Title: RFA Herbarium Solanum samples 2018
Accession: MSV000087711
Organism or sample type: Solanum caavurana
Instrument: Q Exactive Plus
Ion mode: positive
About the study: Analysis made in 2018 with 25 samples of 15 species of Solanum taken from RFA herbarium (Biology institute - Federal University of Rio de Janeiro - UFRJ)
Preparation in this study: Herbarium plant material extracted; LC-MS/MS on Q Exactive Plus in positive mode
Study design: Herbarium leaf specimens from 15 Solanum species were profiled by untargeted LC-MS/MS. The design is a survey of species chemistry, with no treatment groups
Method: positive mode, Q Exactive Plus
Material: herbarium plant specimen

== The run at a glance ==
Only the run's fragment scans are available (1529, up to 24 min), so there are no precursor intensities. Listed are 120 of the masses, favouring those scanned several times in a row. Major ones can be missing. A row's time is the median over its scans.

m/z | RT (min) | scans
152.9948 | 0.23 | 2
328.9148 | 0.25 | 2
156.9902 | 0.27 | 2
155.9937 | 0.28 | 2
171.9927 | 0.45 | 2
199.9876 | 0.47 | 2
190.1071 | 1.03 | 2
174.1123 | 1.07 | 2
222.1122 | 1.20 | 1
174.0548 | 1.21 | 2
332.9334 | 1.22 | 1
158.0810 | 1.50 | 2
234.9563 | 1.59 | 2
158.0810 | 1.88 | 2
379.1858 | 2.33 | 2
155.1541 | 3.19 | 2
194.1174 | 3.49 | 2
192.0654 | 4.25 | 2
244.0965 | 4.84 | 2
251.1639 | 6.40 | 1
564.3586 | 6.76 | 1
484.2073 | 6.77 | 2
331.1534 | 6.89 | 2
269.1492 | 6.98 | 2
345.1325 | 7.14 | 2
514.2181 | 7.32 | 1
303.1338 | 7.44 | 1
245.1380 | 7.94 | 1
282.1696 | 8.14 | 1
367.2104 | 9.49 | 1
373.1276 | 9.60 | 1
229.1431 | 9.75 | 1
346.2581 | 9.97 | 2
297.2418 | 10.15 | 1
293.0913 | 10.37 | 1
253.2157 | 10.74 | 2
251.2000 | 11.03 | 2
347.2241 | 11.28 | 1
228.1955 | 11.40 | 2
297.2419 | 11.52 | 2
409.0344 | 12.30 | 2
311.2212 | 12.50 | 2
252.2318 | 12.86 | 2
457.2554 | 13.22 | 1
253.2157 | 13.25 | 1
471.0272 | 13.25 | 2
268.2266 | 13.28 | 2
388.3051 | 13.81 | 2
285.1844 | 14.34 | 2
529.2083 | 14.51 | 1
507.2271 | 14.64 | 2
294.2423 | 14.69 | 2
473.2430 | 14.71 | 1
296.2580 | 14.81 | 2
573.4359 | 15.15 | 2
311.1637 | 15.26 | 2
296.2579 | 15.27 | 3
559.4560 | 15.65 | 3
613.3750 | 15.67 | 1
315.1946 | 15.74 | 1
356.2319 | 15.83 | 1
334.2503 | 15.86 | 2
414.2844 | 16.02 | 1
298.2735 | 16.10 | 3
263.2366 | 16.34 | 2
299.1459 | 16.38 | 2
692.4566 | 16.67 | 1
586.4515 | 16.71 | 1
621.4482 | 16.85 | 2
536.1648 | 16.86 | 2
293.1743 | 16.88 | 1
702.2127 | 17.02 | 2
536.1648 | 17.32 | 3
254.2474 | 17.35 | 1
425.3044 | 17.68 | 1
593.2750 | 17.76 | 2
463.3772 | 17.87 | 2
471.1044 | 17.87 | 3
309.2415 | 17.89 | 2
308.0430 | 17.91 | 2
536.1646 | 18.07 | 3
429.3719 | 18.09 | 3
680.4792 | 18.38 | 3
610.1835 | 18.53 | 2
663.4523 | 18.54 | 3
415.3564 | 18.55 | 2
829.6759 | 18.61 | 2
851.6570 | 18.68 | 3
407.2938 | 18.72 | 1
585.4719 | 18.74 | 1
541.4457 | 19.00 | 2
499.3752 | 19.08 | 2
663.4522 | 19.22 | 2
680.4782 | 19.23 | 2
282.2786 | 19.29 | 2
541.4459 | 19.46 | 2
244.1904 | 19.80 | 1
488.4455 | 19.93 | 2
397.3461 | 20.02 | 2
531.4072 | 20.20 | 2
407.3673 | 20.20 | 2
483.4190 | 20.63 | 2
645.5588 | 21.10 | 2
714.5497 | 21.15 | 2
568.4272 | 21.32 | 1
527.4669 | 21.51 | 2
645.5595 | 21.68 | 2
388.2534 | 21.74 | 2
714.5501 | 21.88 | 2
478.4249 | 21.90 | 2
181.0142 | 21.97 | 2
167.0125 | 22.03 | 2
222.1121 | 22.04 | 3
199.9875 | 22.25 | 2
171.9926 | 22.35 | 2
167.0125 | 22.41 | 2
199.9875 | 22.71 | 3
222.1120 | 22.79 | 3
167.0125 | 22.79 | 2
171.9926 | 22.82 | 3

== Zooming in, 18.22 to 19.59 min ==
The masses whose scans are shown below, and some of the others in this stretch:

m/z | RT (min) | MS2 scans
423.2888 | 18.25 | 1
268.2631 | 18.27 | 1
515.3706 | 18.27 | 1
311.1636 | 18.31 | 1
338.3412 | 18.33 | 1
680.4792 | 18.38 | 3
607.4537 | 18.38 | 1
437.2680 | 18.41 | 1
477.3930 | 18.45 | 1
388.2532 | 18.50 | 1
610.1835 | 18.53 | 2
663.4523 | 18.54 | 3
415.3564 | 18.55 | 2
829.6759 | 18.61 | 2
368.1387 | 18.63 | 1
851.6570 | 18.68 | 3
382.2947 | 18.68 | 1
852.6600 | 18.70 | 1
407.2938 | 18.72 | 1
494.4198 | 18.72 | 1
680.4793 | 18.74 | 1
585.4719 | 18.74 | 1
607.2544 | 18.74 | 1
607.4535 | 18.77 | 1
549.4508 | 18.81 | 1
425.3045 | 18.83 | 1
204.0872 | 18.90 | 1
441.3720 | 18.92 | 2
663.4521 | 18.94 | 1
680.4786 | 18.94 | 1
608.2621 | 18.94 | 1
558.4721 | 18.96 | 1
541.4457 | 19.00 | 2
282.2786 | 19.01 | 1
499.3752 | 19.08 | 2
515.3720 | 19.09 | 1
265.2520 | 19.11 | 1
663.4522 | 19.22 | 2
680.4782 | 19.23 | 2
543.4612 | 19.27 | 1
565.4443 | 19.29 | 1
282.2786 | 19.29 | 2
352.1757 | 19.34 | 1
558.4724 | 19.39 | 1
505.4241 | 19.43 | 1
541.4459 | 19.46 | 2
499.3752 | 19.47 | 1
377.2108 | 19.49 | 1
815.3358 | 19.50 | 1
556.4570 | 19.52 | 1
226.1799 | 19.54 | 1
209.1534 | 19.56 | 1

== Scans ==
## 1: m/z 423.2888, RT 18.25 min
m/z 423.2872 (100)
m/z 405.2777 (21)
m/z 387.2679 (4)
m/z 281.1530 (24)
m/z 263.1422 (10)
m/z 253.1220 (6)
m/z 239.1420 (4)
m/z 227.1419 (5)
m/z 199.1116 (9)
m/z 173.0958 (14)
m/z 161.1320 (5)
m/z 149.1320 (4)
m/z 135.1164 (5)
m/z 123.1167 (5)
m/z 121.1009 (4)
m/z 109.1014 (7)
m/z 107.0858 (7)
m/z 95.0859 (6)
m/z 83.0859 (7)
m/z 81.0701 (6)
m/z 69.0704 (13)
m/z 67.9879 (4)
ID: Ion formula C28H39O3+; adduct and structure open.
Peaks:
- 69.0704 = C5H9+
- 81.0701 = C6H9+
- 83.0859 = C6H11+
- 95.0859 = C7H11+
- 107.0858 = C8H11+
- 109.1014 = C8H13+
- 121.1009 = C9H13+
- 123.1167 = C9H15+
- 135.1164 = C10H15+
- 149.1320 = C11H17+
- 161.1320 = C12H17+
- 173.0958 = C12H13O+
- 199.1116 = C14H15O+
- 227.1419 = C16H19O+ loss of C12H20O2
- 239.1420 = C17H19O+ loss of C11H20O2
- 253.1220 = C17H17O2+ loss of C11H22O
- 263.1422 = C19H19O+ loss of C9H20O2
- 281.1530 = C19H21O2+ loss of C9H18O
- 387.2679 = C28H35O+ loss of 2 H2O
- 405.2777 = C28H37O2+ loss of H2O
- 423.2872 = C28H39O3+ (precursor)

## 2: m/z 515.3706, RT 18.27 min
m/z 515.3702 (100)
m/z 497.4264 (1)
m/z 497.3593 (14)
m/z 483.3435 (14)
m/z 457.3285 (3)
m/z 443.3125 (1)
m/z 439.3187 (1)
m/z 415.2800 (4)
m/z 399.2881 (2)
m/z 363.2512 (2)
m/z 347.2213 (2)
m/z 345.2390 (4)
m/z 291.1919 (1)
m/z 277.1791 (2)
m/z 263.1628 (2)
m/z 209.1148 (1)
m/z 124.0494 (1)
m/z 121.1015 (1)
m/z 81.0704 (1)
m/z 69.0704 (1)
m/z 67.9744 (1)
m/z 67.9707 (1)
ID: Ion C30H52NaO5+, likely [M+Na]+ of C30H52O5; structure open.
Peaks:
- 69.0704 = C5H9+
- 81.0704 = C6H9+
- 121.1015 = C9H13+
- 209.1148 = C10H18NaO3+
- 277.1791 = C17H25O3+
- 291.1919 = C16H28NaO3+
- 345.2390 = C20H34NaO3+ loss of C10H18O2
- 347.2213 = C21H31O4+
- 363.2512 = C20H36NaO4+ loss of C10H16O
- 439.3187 = C27H44NaO3+ loss of C3H8O2
- 443.3125 = C26H44NaO4+ loss of C4H8O
- 457.3285 = C27H46NaO4+ loss of C3H6O
- 483.3435 = C29H48NaO4+ loss of CH4O
- 497.3593 = C30H50NaO4+ loss of H2O
- 515.3702 = C30H52NaO5+ (precursor)

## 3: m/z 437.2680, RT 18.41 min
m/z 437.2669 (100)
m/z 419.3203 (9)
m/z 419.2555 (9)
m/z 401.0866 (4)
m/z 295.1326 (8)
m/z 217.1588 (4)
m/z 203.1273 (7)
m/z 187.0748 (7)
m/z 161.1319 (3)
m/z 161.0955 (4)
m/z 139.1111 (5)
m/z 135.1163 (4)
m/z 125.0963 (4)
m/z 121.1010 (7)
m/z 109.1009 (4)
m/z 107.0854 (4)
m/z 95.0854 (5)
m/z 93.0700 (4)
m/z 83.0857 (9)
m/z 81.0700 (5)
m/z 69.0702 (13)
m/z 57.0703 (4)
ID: Ion formula probably C28H37O4+.
Peaks:
- 57.0703 = C4H9+
- 69.0702 = C5H9+
- 81.0700 = C6H9+
- 83.0857 = C6H11+
- 93.0700 = C7H9+
- 95.0854 = C7H11+
- 107.0854 = C8H11+
- 109.1009 = C8H13+
- 121.1010 = C9H13+
- 125.0963 = C8H13O+
- 135.1163 = C10H15+
- 139.1111 = C9H15O+
- 161.0955 = C11H13O+
- 161.1319 = C12H17+
- 187.0748 = C12H11O2+
- 203.1273 = C10H19O4+
- 217.1588 = C15H21O+
- 295.1326 = C19H19O3+ loss of C9H18O
- 437.2669 = C28H37O4+ (precursor)

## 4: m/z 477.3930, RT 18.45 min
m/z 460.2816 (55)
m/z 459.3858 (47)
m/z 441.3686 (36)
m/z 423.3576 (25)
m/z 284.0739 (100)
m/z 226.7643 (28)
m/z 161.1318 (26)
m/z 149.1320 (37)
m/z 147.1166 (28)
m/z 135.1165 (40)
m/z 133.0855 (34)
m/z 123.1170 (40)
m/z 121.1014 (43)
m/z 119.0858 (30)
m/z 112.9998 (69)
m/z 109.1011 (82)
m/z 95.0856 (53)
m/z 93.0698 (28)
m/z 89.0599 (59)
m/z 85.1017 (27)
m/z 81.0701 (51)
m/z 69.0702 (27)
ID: Ion formula C30H53O4+; adduct and structure open.
Structure candidates for C30H52O4 [M+H]+, most likely first:
- Protopanaxatriol, CC(C)=CCCC(C)(O)C1CCC2(C)C1C(O)CC1C3(C)CCC(O)C(C)(C)C3C(O)CC12C (0.10)
- CC(C)=CCCC(C)(O)C1(O)CCC2(C)C1C(O)CC1C3(C)CCC(O)C(C)(C)C3CCC12C (0.10)
- Panaxatriol, CC1(C)CCCC(C)(C2CCC3(C)C2C(O)CC2C4(C)CCC(O)C(C)(C)C4C(O)CC23C)O1 (0.06)
- something else (0.74)
Peaks:
- 69.0702 = C5H9+
- 81.0701 = C6H9+
- 85.1017 = C6H13+
- 93.0698 = C7H9+
- 95.0856 = C7H11+
- 109.1011 = C8H13+
- 119.0858 = C9H11+
- 121.1014 = C9H13+
- 123.1170 = C9H15+
- 135.1165 = C10H15+
- 147.1166 = C11H15+
- 149.1320 = C11H17+
- 161.1318 = C12H17+

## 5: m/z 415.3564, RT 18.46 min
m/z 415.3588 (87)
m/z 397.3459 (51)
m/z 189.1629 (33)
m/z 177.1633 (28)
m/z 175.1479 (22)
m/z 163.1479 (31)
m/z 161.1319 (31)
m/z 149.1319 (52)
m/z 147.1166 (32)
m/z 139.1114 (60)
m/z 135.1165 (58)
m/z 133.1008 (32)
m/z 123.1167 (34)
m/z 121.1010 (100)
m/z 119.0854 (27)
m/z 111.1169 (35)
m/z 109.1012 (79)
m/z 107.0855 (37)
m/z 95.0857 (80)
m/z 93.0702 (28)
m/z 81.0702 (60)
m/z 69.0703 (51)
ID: Level 3: related to the [M+H-H2O]+ ion of 24(S)-hydroxycholesterol, CC(C)C(O)CCC(C)C1CCC2C3CC=C4CC(O)CCC4(C)C3CCC12C, with +CH2O (+30.0106 Da). Ion formula C28H47O2+. The formula is firmer than the structure.
Peaks:
- 69.0703 = C5H9+
- 81.0702 = C6H9+
- 93.0702 = C7H9+
- 95.0857 = C7H11+
- 107.0855 = C8H11+
- 109.1012 = C8H13+
- 111.1169 = C8H15+
- 119.0854 = C9H11+
- 121.1010 = C9H13+
- 123.1167 = C9H15+
- 133.1008 = C10H13+
- 135.1165 = C10H15+
- 139.1114 = C9H15O+
- 147.1166 = C11H15+
- 149.1319 = C11H17+
- 161.1319 = C12H17+
- 163.1479 = C12H19+
- 175.1479 = C13H19+
- 177.1633 = C13H21+
- 189.1629 = C14H21+
- 397.3459 = C28H45O+ loss of H2O
- 415.3588 = C28H47O2+ (precursor)

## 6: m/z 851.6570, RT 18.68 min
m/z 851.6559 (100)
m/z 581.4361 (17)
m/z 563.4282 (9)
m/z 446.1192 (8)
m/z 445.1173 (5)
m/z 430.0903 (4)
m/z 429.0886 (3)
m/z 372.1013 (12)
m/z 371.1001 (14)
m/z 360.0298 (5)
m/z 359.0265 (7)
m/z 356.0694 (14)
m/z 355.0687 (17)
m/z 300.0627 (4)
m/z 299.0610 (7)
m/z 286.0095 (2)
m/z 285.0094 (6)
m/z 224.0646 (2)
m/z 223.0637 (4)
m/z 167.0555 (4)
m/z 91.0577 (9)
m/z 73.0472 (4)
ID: Ion formula probably C48H92NaO10+. Another ion of the same compound would help confirm this.

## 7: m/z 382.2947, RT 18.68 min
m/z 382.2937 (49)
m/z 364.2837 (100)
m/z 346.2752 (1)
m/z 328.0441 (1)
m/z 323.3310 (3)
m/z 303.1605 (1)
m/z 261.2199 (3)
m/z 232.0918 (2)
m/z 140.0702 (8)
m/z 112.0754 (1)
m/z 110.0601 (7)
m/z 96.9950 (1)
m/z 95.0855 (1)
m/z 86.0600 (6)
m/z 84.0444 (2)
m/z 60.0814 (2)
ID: Ion formula C22H40NO4+; adduct and structure open.
Peaks:
- 86.0600 = C4H8NO+
- 110.0601 = C6H8NO+
- 140.0702 = C7H10NO2+
- 364.2837 = C22H38NO3+ loss of H2O
- 382.2937 = C22H40NO4+ (precursor)

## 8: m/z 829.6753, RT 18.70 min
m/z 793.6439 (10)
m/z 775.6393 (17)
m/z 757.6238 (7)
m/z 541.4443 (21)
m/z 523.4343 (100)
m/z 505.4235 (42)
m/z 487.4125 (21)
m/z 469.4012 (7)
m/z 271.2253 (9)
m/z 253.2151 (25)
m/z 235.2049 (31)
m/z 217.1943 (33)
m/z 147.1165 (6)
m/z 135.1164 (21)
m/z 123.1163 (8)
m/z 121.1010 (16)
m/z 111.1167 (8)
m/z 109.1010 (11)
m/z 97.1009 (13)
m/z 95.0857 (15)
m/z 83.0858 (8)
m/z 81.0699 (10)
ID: Ion C48H93O10+, likely [M+H]+ of C48H92O10; structure open. A better scan would help confirm this.
Peaks:
- 81.0699 = C6H9+
- 83.0858 = C6H11+
- 95.0857 = C7H11+
- 97.1009 = C7H13+
- 109.1010 = C8H13+
- 111.1167 = C8H15+
- 121.1010 = C9H13+
- 123.1163 = C9H15+
- 135.1164 = C10H15+
- 147.1165 = C11H15+
- 217.1943 = C16H25+
- 235.2049 = C16H27O+
- 253.2151 = C16H29O2+
- 523.4343 = C32H59O5+
- 541.4443 = C32H61O6+

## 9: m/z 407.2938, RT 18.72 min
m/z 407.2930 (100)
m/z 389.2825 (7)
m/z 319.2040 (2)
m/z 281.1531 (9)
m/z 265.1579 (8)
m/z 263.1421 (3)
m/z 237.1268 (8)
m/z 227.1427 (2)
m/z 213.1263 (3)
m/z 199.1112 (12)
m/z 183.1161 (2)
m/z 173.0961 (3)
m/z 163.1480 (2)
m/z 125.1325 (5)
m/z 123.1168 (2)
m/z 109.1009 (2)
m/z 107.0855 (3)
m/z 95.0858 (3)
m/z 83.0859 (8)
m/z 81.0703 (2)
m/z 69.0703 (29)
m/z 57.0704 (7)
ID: Ion formula C28H39O2+; adduct and structure open.
Peaks:
- 57.0704 = C4H9+
- 69.0703 = C5H9+
- 81.0703 = C6H9+
- 83.0859 = C6H11+
- 95.0858 = C7H11+
- 107.0855 = C8H11+
- 109.1009 = C8H13+
- 123.1168 = C9H15+
- 125.1325 = C9H17+
- 163.1480 = C12H19+
- 173.0961 = C12H13O+
- 183.1161 = C14H15+
- 199.1112 = C14H15O+
- 213.1263 = C15H17O+ loss of C13H22O
- 227.1427 = C16H19O+ loss of C12H20O
- 237.1268 = C17H17O+ loss of C11H22O
- 263.1421 = C19H19O+ loss of C9H20O
- 265.1579 = C19H21O+ loss of C9H18O
- 281.1531 = C19H21O2+ loss of C9H18
- 389.2825 = C28H37O+ loss of H2O
- 407.2930 = C28H39O2+ (precursor)

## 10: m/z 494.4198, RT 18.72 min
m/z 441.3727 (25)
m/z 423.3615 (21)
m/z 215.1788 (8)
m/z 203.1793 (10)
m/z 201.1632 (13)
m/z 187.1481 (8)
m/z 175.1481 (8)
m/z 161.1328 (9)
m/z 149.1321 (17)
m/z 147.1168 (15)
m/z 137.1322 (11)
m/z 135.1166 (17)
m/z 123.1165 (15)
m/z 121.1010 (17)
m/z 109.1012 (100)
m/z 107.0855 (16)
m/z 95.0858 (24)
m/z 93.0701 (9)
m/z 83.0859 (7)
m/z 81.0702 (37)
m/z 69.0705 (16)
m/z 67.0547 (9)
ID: Ion formula C30H56NO4+; adduct and structure open.
Peaks:
- 67.0547 = C5H7+
- 69.0705 = C5H9+
- 81.0702 = C6H9+
- 83.0859 = C6H11+
- 93.0701 = C7H9+
- 95.0858 = C7H11+
- 107.0855 = C8H11+
- 109.1012 = C8H13+
- 121.1010 = C9H13+
- 123.1165 = C9H15+
- 135.1166 = C10H15+
- 137.1322 = C10H17+
- 147.1168 = C11H15+
- 149.1321 = C11H17+
- 161.1328 = C12H17+
- 175.1481 = C13H19+
- 187.1481 = C14H19+
- 201.1632 = C15H21+
- 203.1793 = C15H23+
- 215.1788 = C16H23+
- 423.3615 = C30H47O+
- 441.3727 = C30H49O2+ loss of 2 H2O + NH3

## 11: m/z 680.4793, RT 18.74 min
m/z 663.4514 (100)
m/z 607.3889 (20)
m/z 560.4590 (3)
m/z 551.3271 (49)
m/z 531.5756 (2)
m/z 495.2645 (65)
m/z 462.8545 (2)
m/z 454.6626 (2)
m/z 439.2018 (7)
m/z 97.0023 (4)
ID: [M+NH4]+ of C42H63O4P, probably Tris(2,4-di-tert-butylphenyl)phosphate, CC(C)(C)c1ccc(OP(=O)(Oc2ccc(C(C)(C)C)cc2C(C)(C)C)Oc2ccc(C(C)(C)C)cc2C(C)(C)C)c(C(C)(C)C)c1.
Structure candidates for C42H63O4P [M+NH4]+, most likely first:
- Tris(2,4-di-tert-butylphenyl)phosphate, CC(C)(C)c1ccc(OP(=O)(Oc2ccc(C(C)(C)C)cc2C(C)(C)C)Oc2ccc(C(C)(C)C)cc2C(C)(C)C)c(C(C)(C)C)c1 (0.72)
- tris(3,5-ditert-butylphenyl) phosphate, CC(C)(C)c1cc(OP(=O)(Oc2cc(C(C)(C)C)cc(C(C)(C)C)c2)Oc2cc(C(C)(C)C)cc(C(C)(C)C)c2)cc(C(C)(C)C)c1 (0.04)
- something else (0.24)
Peaks:
- 439.2018 = C26H32O4P+
- 495.2645 = C30H40O4P+ loss of C12H27N
- 551.3271 = C34H48O4P+ loss of C8H19N
- 607.3889 = C38H56O4P+ loss of C4H11N
- 663.4514 = C42H64O4P+ loss of NH3

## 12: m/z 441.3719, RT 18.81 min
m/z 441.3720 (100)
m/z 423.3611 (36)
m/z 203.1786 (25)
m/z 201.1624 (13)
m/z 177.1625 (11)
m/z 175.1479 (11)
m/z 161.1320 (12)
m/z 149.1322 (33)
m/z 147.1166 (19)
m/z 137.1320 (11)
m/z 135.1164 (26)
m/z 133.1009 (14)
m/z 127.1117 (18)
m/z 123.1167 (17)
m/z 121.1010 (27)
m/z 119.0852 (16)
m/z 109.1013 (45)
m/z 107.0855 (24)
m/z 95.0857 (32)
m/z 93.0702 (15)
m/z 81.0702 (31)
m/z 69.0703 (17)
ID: Ion formula C30H49O2+; adduct and structure open.
Peaks:
- 69.0703 = C5H9+
- 81.0702 = C6H9+
- 93.0702 = C7H9+
- 95.0857 = C7H11+
- 107.0855 = C8H11+
- 109.1013 = C8H13+
- 119.0852 = C9H11+
- 121.1010 = C9H13+
- 123.1167 = C9H15+
- 127.1117 = C8H15O+
- 133.1009 = C10H13+
- 135.1164 = C10H15+
- 137.1320 = C10H17+
- 147.1166 = C11H15+
- 149.1322 = C11H17+
- 161.1320 = C12H17+
- 175.1479 = C13H19+
- 203.1786 = C15H23+
- 423.3611 = C30H47O+ loss of H2O
- 441.3720 = C30H49O2+ (precursor)

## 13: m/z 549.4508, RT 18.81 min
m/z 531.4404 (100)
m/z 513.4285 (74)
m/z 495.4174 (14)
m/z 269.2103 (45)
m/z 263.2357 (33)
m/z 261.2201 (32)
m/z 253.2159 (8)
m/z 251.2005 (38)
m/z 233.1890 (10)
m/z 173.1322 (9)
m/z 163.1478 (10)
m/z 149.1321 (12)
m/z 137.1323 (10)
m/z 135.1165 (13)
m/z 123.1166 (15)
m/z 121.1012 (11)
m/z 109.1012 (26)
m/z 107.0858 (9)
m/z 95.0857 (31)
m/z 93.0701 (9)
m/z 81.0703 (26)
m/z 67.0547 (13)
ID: Ion formula probably C34H61O5+.
Peaks:
- 67.0547 = C5H7+
- 81.0703 = C6H9+
- 93.0701 = C7H9+
- 95.0857 = C7H11+
- 107.0858 = C8H11+
- 109.1012 = C8H13+
- 121.1012 = C9H13+
- 123.1166 = C9H15+
- 135.1165 = C10H15+
- 137.1323 = C10H17+
- 149.1321 = C11H17+
- 163.1478 = C12H19+
- 173.1322 = C13H17+
- 233.1890 = C16H25O+
- 251.2005 = C16H27O2+
- 253.2159 = C16H29O2+
- 261.2201 = C18H29O+
- 263.2357 = C18H31O+
- 269.2103 = C16H29O3+
- 513.4285 = C34H57O3+ loss of 2 H2O
- 531.4404 = C34H59O4+ loss of H2O

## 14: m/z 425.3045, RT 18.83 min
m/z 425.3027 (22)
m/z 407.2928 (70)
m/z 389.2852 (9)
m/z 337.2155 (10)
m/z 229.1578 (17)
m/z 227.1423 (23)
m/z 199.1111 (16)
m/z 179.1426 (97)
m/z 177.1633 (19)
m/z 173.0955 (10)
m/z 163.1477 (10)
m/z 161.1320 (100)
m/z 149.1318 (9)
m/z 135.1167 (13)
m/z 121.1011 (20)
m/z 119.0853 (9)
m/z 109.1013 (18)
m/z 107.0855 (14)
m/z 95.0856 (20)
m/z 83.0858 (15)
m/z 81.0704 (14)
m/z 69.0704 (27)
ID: Ion formula C28H41O3+; adduct and structure open.
Peaks:
- 69.0704 = C5H9+
- 81.0704 = C6H9+
- 83.0858 = C6H11+
- 95.0856 = C7H11+
- 107.0855 = C8H11+
- 109.1013 = C8H13+
- 119.0853 = C9H11+
- 121.1011 = C9H13+
- 135.1167 = C10H15+
- 149.1318 = C11H17+
- 161.1320 = C12H17+
- 163.1477 = C12H19+
- 173.0955 = C12H13O+
- 177.1633 = C13H21+
- 179.1426 = C12H19O+
- 199.1111 = C14H15O+
- 227.1423 = C16H19O+ loss of C12H22O2
- 229.1578 = C16H21O+ loss of C12H20O2
- 337.2155 = C23H29O2+ loss of C5H12O
- 425.3027 = C28H41O3+ (precursor)

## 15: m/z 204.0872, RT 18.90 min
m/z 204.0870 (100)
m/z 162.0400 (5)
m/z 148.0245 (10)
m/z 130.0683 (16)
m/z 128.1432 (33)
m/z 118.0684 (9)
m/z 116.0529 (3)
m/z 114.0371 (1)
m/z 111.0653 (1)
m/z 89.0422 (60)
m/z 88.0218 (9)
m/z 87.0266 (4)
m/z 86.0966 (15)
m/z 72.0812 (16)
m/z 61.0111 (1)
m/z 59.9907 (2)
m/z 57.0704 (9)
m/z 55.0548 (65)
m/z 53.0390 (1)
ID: Ion formula C9H18NS2+; adduct and structure open.
Peaks:
- 55.0548 = C4H7+ loss of C5H11NS2
- 57.0704 = C4H9+ loss of C5H9NS2
- 72.0812 = C4H10N+ loss of C5H8S2
- 86.0966 = C5H12N+ loss of C4H6S2
- 87.0266 = C4H7S+ loss of C5H11NS
- 88.0218 = C3H6NS+ loss of C6H12S
- 89.0422 = C4H9S+ loss of C5H9NS
- 116.0529 = C5H10NS+ loss of C4H8S
- 118.0684 = C5H12NS+ loss of C4H6S
- 128.1432 = C8H18N+ loss of CS2
- 130.0683 = C6H12NS+ loss of C3H6S
- 148.0245 = C5H10NS2+ loss of C4H8
- 162.0400 = C6H12NS2+ loss of C3H6
- 204.0870 = C9H18NS2+ (precursor)

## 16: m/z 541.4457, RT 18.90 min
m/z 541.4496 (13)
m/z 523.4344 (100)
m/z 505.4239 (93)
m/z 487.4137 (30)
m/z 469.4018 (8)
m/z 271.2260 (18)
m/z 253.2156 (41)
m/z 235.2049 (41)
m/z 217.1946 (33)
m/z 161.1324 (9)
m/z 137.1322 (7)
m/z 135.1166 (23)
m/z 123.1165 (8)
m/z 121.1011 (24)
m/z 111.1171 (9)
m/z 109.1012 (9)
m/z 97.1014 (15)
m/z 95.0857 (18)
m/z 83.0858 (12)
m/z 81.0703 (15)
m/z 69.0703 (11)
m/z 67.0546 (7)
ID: Ion formula C32H61O6+; adduct and structure open.
Peaks:
- 67.0546 = C5H7+
- 69.0703 = C5H9+
- 81.0703 = C6H9+
- 83.0858 = C6H11+
- 95.0857 = C7H11+
- 97.1014 = C7H13+
- 109.1012 = C8H13+
- 111.1171 = C8H15+
- 121.1011 = C9H13+
- 123.1165 = C9H15+
- 135.1166 = C10H15+
- 137.1322 = C10H17+
- 161.1324 = C12H17+
- 217.1946 = C16H25+
- 235.2049 = C16H27O+
- 253.2156 = C16H29O2+
- 271.2260 = C16H31O3+
- 487.4137 = C32H55O3+ loss of 3 H2O
- 505.4239 = C32H57O4+ loss of 2 H2O
- 523.4344 = C32H59O5+ loss of H2O
- 541.4496 = C32H61O6+ (precursor)

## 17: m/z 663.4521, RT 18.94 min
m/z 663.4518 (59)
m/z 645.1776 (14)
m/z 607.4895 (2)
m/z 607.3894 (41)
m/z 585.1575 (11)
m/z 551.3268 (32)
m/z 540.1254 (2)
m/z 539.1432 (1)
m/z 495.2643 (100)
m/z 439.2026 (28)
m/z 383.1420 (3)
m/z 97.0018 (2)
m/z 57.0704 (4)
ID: Putatively Tris(2,4-di-tert-butylphenyl)phosphate (C42H63O4P, [M+H]+): CC(C)(C)c1ccc(OP(=O)(Oc2ccc(C(C)(C)C)cc2C(C)(C)C)Oc2ccc(C(C)(C)C)cc2C(C)(C)C)c(C(C)(C)C)c1.
Peaks:
- 439.2026 = C26H32O4P+
- 495.2643 = C30H40O4P+ loss of C12H24
- 551.3268 = C34H48O4P+ loss of C8H16
- 607.3894 = C38H56O4P+ loss of C4H8
- 663.4518 = C42H64O4P+ (precursor)

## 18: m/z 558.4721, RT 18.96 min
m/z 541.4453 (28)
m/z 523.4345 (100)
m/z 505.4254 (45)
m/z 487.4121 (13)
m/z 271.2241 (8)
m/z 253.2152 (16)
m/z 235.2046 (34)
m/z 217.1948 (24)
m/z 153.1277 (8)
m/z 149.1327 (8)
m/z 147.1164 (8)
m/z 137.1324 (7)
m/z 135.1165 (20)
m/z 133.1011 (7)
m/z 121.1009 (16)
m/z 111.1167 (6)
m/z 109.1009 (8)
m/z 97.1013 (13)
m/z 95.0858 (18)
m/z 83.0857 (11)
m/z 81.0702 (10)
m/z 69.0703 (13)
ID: Ion C32H64NO6+, likely [M+NH4]+ of C32H60O6; structure open.
Structure candidates for C32H60O6 [M+NH4]+, most likely first:
- Malyngolide dimer, CCCCCCCCCC1(CO)CCC(C)C(=O)OC(CO)(CCCCCCCCC)CCC(C)C(=O)O1 (0.15)
- something else (0.85)
Peaks:
- 69.0703 = C5H9+
- 81.0702 = C6H9+
- 83.0857 = C6H11+
- 95.0858 = C7H11+
- 97.1013 = C7H13+
- 109.1009 = C8H13+
- 111.1167 = C8H15+
- 121.1009 = C9H13+
- 133.1011 = C10H13+
- 135.1165 = C10H15+
- 137.1324 = C10H17+
- 147.1164 = C11H15+
- 149.1327 = C11H17+
- 153.1277 = C10H17O+
- 217.1948 = C16H25+
- 235.2046 = C16H27O+
- 253.2152 = C16H29O2+
- 505.4254 = C32H57O4+ loss of 2 H2O + NH3
- 523.4345 = C32H59O5+ loss of H2O + NH3
- 541.4453 = C32H61O6+ loss of NH3

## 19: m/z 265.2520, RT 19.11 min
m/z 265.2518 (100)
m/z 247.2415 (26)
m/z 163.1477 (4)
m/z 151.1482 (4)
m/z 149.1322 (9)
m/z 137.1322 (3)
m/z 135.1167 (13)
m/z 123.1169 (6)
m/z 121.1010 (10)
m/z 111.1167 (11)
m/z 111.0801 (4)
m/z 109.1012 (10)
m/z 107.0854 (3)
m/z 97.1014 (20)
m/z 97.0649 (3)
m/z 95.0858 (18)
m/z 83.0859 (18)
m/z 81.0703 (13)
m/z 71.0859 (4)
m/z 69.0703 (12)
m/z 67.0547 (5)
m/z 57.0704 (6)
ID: FA 18:1, C18H34O2, [M+H-H2O]+ (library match).
Peaks:
- 57.0704 = C4H9+
- 67.0547 = C5H7+ loss of C13H26O
- 69.0703 = C5H9+ loss of C13H24O
- 71.0859 = C5H11+ loss of C13H22O
- 81.0703 = C6H9+ loss of C12H24O
- 83.0859 = C6H11+ loss of C12H22O
- 95.0858 = C7H11+ loss of C11H22O
- 97.0649 = C6H9O+ loss of C12H24
- 97.1014 = C7H13+ loss of C11H20O
- 107.0854 = C8H11+ loss of C10H22O
- 109.1012 = C8H13+ loss of C10H20O
- 111.0801 = C7H11O+ loss of C11H22
- 111.1167 = C8H15+ loss of C10H18O
- 121.1010 = C9H13+ loss of C9H20O
- 123.1169 = C9H15+ loss of C9H18O
- 135.1167 = C10H15+ loss of C8H18O
- 137.1322 = C10H17+ loss of C8H16O
- 149.1322 = C11H17+ loss of C7H16O
- 151.1482 = C11H19+ loss of C7H14O
- 163.1477 = C12H19+ loss of C6H14O
- 247.2415 = C18H31+ loss of H2O
- 265.2518 = C18H33O+ (precursor)

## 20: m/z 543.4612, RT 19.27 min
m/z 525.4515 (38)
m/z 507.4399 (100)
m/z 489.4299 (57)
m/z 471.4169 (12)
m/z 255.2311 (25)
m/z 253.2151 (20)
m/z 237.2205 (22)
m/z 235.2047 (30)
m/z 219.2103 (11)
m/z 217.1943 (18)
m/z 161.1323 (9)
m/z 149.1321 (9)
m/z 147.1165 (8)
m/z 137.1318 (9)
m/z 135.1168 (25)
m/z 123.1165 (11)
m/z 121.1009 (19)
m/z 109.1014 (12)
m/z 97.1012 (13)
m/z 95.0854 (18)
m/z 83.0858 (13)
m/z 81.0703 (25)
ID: Ion C32H63O6+, likely [M+H]+ of C32H62O6; structure open.
Peaks:
- 81.0703 = C6H9+
- 83.0858 = C6H11+
- 95.0854 = C7H11+
- 97.1012 = C7H13+
- 109.1014 = C8H13+
- 121.1009 = C9H13+
- 123.1165 = C9H15+
- 135.1168 = C10H15+
- 137.1318 = C10H17+
- 147.1165 = C11H15+
- 149.1321 = C11H17+
- 161.1323 = C12H17+
- 217.1943 = C16H25+
- 219.2103 = C16H27+
- 235.2047 = C16H27O+
- 237.2205 = C16H29O+
- 253.2151 = C16H29O2+
- 255.2311 = C16H31O2+
- 489.4299 = C32H57O3+ loss of 3 H2O
- 507.4399 = C32H59O4+ loss of 2 H2O
- 525.4515 = C32H61O5+ loss of H2O

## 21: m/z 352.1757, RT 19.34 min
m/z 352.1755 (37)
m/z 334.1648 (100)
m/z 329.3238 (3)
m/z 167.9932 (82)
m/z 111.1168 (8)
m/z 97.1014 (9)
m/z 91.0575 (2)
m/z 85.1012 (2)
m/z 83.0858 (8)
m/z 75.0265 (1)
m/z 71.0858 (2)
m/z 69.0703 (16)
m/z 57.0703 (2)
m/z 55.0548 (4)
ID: Ion C19H30NOS2+, likely [M+H]+ of C19H29NOS2; structure open. Class: Benzothiazoles.
Structure candidates for C19H29NOS2 [M+H]+, most likely first:
- 1-(1,3-benzothiazol-2-ylsulfanyl)dodecan-2-ol, CCCCCCCCCCC(O)CSc1nc2ccccc2s1 (0.47)
- CCCCCCCCCC(C)(O)CSc1nc2ccccc2s1 (in silico) (0.03)
- something else (0.50)
Peaks:
- 55.0548 = C4H7+
- 69.0703 = C5H9+
- 83.0858 = C6H11+
- 97.1014 = C7H13+
- 111.1168 = C8H15+
- 167.9932 = C7H6NS2+ loss of C12H24O
- 334.1648 = C19H28NS2+ loss of H2O
- 352.1755 = C19H30NOS2+ (precursor)

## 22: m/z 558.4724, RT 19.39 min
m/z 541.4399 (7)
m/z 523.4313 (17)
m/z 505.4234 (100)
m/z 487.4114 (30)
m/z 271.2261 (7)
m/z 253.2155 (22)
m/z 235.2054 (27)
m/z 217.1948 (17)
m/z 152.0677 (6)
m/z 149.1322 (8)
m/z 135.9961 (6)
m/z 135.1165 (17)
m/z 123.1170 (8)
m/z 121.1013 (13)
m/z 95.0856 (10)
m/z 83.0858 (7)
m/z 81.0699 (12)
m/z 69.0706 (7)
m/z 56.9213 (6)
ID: Ion C32H64NO6+, likely [M+NH4]+ of C32H60O6; structure open.
Structure candidates for C32H60O6 [M+NH4]+, most likely first:
- Malyngolide dimer, CCCCCCCCCC1(CO)CCC(C)C(=O)OC(CO)(CCCCCCCCC)CCC(C)C(=O)O1 (0.15)
- something else (0.85)
Peaks:
- 69.0706 = C5H9+
- 81.0699 = C6H9+
- 83.0858 = C6H11+
- 95.0856 = C7H11+
- 121.1013 = C9H13+
- 123.1170 = C9H15+
- 135.1165 = C10H15+
- 149.1322 = C11H17+
- 217.1948 = C16H25+
- 235.2054 = C16H27O+
- 253.2155 = C16H29O2+
- 271.2261 = C16H31O3+
- 505.4234 = C32H57O4+ loss of 2 H2O + NH3

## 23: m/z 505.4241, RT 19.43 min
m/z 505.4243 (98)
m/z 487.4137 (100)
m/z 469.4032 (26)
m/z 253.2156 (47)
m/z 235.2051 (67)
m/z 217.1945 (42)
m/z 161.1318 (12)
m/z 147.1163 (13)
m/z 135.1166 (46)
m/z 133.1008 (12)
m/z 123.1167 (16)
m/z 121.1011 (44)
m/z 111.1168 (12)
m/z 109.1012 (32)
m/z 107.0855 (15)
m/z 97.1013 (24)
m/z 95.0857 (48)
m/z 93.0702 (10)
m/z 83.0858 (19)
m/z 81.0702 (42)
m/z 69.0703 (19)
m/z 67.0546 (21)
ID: Elutes with scan 22, and together they fit one molecule, C32H60O6, as [M+NH4]+ there and [M+H-2H2O]+ here. The ion is then C32H57O4+.
Peaks:
- 67.0546 = C5H7+
- 69.0703 = C5H9+
- 81.0702 = C6H9+
- 83.0858 = C6H11+
- 93.0702 = C7H9+
- 95.0857 = C7H11+
- 97.1013 = C7H13+
- 107.0855 = C8H11+
- 109.1012 = C8H13+
- 111.1168 = C8H15+
- 121.1011 = C9H13+
- 123.1167 = C9H15+
- 133.1008 = C10H13+
- 135.1166 = C10H15+
- 147.1163 = C11H15+
- 161.1318 = C12H17+
- 217.1945 = C16H25+
- 235.2051 = C16H27O+
- 253.2156 = C16H29O2+
- 469.4032 = C32H53O2+ loss of 2 H2O
- 487.4137 = C32H55O3+ loss of H2O
- 505.4243 = C32H57O4+ (precursor)

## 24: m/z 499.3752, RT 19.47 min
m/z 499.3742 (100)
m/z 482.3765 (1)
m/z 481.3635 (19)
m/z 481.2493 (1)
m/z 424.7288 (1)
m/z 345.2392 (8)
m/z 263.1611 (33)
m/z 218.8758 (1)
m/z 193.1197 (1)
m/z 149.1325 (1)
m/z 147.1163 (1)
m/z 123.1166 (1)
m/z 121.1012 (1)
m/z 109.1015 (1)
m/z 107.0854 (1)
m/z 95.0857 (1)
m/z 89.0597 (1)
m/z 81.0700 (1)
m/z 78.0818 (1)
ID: Ion formula probably C30H52NaO4+.
Peaks:
- 263.1611 = C14H24NaO3+
- 345.2392 = C20H34NaO3+ loss of C10H18O
- 481.3635 = C30H50NaO3+ loss of H2O
- 499.3742 = C30H52NaO4+ (precursor)

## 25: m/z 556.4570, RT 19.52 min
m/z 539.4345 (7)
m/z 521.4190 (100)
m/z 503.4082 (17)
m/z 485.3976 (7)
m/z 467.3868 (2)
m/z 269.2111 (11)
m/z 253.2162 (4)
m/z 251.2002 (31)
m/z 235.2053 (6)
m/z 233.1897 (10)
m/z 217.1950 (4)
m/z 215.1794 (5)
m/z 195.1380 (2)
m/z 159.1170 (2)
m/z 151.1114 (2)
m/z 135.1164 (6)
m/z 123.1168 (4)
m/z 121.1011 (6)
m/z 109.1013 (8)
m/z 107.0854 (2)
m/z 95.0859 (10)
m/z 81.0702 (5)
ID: Ion C32H62NO6+, likely [M+NH4]+ of C32H58O6; structure open.
Peaks:
- 81.0702 = C6H9+
- 95.0859 = C7H11+
- 109.1013 = C8H13+
- 121.1011 = C9H13+
- 135.1164 = C10H15+
- 215.1794 = C16H23+
- 217.1950 = C16H25+
- 233.1897 = C16H25O+
- 235.2053 = C16H27O+
- 251.2002 = C16H27O2+
- 269.2111 = C16H29O3+
- 485.3976 = C32H53O3+
- 503.4082 = C32H55O4+ loss of 2 H2O + NH3
- 521.4190 = C32H57O5+ loss of H2O + NH3

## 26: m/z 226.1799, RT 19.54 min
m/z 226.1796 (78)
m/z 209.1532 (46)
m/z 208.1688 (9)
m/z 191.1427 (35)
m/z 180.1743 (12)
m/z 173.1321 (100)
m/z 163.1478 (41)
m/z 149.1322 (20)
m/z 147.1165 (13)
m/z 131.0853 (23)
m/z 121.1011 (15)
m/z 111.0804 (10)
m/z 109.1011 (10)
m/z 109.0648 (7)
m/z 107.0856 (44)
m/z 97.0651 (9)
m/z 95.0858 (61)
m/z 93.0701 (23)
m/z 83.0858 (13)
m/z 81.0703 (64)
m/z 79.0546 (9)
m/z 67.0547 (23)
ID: Ion formula C13H24NO2+; adduct and structure open.
Peaks:
- 67.0547 = C5H7+ loss of C8H17NO2
- 79.0546 = C6H7+ loss of C7H17NO2
- 81.0703 = C6H9+ loss of C7H15NO2
- 83.0858 = C6H11+ loss of C7H13NO2
- 93.0701 = C7H9+ loss of C6H15NO2
- 95.0858 = C7H11+ loss of C6H13NO2
- 97.0651 = C6H9O+ loss of C7H15NO
- 107.0856 = C8H11+ loss of C5H13NO2
- 109.0648 = C7H9O+ loss of C6H15NO
- 109.1011 = C8H13+ loss of C5H11NO2
- 111.0804 = C7H11O+ loss of C6H13NO
- 121.1011 = C9H13+ loss of C4H11NO2
- 131.0853 = C10H11+
- 147.1165 = C11H15+
- 149.1322 = C11H17+ loss of C2H7NO2
- 163.1478 = C12H19+ loss of CH5NO2
- 173.1321 = C13H17+ loss of 2 H2O + NH3
- 180.1743 = C12H22N+ loss of CH2O2
- 191.1427 = C13H19O+ loss of H2O + NH3
- 208.1688 = C13H22NO+ loss of H2O
- 209.1532 = C13H21O2+ loss of NH3
- 226.1796 = C13H24NO2+ (precursor)

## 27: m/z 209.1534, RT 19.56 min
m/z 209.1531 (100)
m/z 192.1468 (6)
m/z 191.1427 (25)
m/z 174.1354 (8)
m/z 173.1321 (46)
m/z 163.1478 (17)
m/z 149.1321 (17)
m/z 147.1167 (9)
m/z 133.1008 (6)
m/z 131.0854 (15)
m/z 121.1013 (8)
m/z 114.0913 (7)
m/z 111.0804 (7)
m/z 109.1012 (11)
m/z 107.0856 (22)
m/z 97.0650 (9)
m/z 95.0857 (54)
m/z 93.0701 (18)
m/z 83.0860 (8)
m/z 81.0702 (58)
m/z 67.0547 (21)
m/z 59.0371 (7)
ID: Ion formula C13H21O2+; adduct and structure open.
Peaks:
- 67.0547 = C5H7+ loss of C8H14O2
- 81.0702 = C6H9+ loss of C7H12O2
- 83.0860 = C6H11+ loss of C7H10O2
- 93.0701 = C7H9+ loss of C6H12O2
- 95.0857 = C7H11+ loss of C6H10O2
- 97.0650 = C6H9O+ loss of C7H12O
- 107.0856 = C8H11+ loss of C5H10O2
- 109.1012 = C8H13+ loss of C5H8O2
- 111.0804 = C7H11O+ loss of C6H10O
- 121.1013 = C9H13+ loss of C4H8O2
- 131.0854 = C10H11+
- 133.1008 = C10H13+ loss of C3H8O2
- 147.1167 = C11H15+ loss of C2H6O2
- 149.1321 = C11H17+ loss of C2H4O2
- 163.1478 = C12H19+ loss of CH2O2
- 173.1321 = C13H17+ loss of 2 H2O
- 191.1427 = C13H19O+ loss of H2O
- 209.1531 = C13H21O2+ (precursor)

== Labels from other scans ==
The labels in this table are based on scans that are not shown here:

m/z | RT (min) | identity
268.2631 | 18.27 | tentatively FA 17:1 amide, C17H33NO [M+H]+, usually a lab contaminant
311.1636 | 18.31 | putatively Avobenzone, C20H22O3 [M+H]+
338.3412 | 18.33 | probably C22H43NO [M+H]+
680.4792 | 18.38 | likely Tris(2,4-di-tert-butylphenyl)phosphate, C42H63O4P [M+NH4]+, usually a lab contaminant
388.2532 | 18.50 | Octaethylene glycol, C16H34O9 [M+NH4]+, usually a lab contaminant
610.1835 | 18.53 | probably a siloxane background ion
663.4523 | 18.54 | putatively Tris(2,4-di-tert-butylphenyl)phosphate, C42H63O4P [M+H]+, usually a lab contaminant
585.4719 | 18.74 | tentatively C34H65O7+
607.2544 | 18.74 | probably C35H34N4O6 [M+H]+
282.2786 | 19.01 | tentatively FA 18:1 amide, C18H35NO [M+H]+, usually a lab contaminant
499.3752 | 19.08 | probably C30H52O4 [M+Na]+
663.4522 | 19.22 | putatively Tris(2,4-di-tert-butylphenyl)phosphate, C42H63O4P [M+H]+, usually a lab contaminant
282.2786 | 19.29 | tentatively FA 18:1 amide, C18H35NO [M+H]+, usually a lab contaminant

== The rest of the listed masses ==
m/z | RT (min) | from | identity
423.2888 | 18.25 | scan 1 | C28H39O3+
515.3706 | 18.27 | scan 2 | probably C30H52O5 [M+Na]+
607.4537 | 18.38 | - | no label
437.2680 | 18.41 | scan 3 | tentatively C28H37O4+
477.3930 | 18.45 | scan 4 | C30H53O4+
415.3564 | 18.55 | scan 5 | C28H47O2+
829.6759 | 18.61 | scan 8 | probably C48H92O10 [M+H]+
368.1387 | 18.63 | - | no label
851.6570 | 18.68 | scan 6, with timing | probably [M+Na]+ of the molecule that gives 829.6759 (C48H92O10)
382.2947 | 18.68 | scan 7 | C22H40NO4+
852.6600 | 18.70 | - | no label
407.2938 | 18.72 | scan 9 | C28H39O2+
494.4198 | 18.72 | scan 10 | C30H56NO4+
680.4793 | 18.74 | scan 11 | likely Tris(2,4-di-tert-butylphenyl)phosphate, C42H63O4P [M+NH4]+, usually a lab contaminant
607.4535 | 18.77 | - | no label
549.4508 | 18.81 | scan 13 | tentatively C34H61O5+
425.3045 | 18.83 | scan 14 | C28H41O3+
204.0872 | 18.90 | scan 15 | C9H18NS2+
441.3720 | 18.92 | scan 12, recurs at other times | C30H49O2+ (perhaps background, or a peak's tail)
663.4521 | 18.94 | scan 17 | putatively Tris(2,4-di-tert-butylphenyl)phosphate, C42H63O4P [M+H]+, usually a lab contaminant
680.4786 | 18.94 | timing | probably [M+NH4]+ of the molecule that gives 663.4521 (putatively Tris(2,4-di-tert-butylphenyl)phosphate), usually a lab contaminant
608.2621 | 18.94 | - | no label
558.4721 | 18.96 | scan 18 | probably C32H60O6 [M+NH4]+
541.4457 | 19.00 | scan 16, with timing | probably [M+H]+ of the molecule that gives 558.4721 (C32H60O6)
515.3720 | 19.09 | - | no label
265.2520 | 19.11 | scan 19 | putatively FA 18:1, C18H34O2 [M+H-H2O]+
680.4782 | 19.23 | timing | probably [M+NH4]+ of the molecule that gives 663.4522 (putatively Tris(2,4-di-tert-butylphenyl)phosphate), usually a lab contaminant
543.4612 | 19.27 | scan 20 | probably C32H62O6 [M+H]+
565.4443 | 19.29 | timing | probably [M+Na]+ of the molecule that gives 543.4612 (C32H62O6)
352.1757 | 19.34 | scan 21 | probably C19H29NOS2 [M+H]+
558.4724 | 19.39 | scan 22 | probably C32H60O6 [M+NH4]+
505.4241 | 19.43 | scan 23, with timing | probably [M+H-2H2O]+ of the molecule that gives 558.4724 (C32H60O6)
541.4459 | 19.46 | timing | probably [M+H]+ of the molecule that gives 558.4724 (C32H60O6)
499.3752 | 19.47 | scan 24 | tentatively C30H52NaO4+
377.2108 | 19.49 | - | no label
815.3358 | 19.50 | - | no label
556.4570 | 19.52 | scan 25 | probably C32H58O6 [M+NH4]+
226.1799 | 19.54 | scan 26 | C13H24NO2+
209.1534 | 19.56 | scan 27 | C13H21O2+

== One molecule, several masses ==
- At 18.61 min, 2 masses probably come from one molecule, C48H92O10: 829.6759 [M+H]+ and 851.6570 [M+Na]+.
- At 18.94 min, 2 masses probably come from one molecule, putatively Tris(2,4-di-tert-butylphenyl)phosphate (C42H63O4P), usually a lab contaminant: 663.4521 [M+H]+ and 680.4786 [M+NH4]+.
- At 18.96 min, 2 masses probably come from one molecule, C32H60O6: 558.4721 [M+NH4]+ and 541.4457 [M+H]+.
- At 19.22 min, 2 masses probably come from one molecule, putatively Tris(2,4-di-tert-butylphenyl)phosphate (C42H63O4P), usually a lab contaminant: 663.4522 [M+H]+ and 680.4782 [M+NH4]+.
- At 19.27 min, 2 masses probably come from one molecule, C32H62O6: 543.4612 [M+H]+ and 565.4443 [M+Na]+.
- At 19.39 min, 3 masses probably come from one molecule, C32H60O6: 558.4724 [M+NH4]+, 541.4459 [M+H]+ and 505.4241 [M+H-2H2O]+.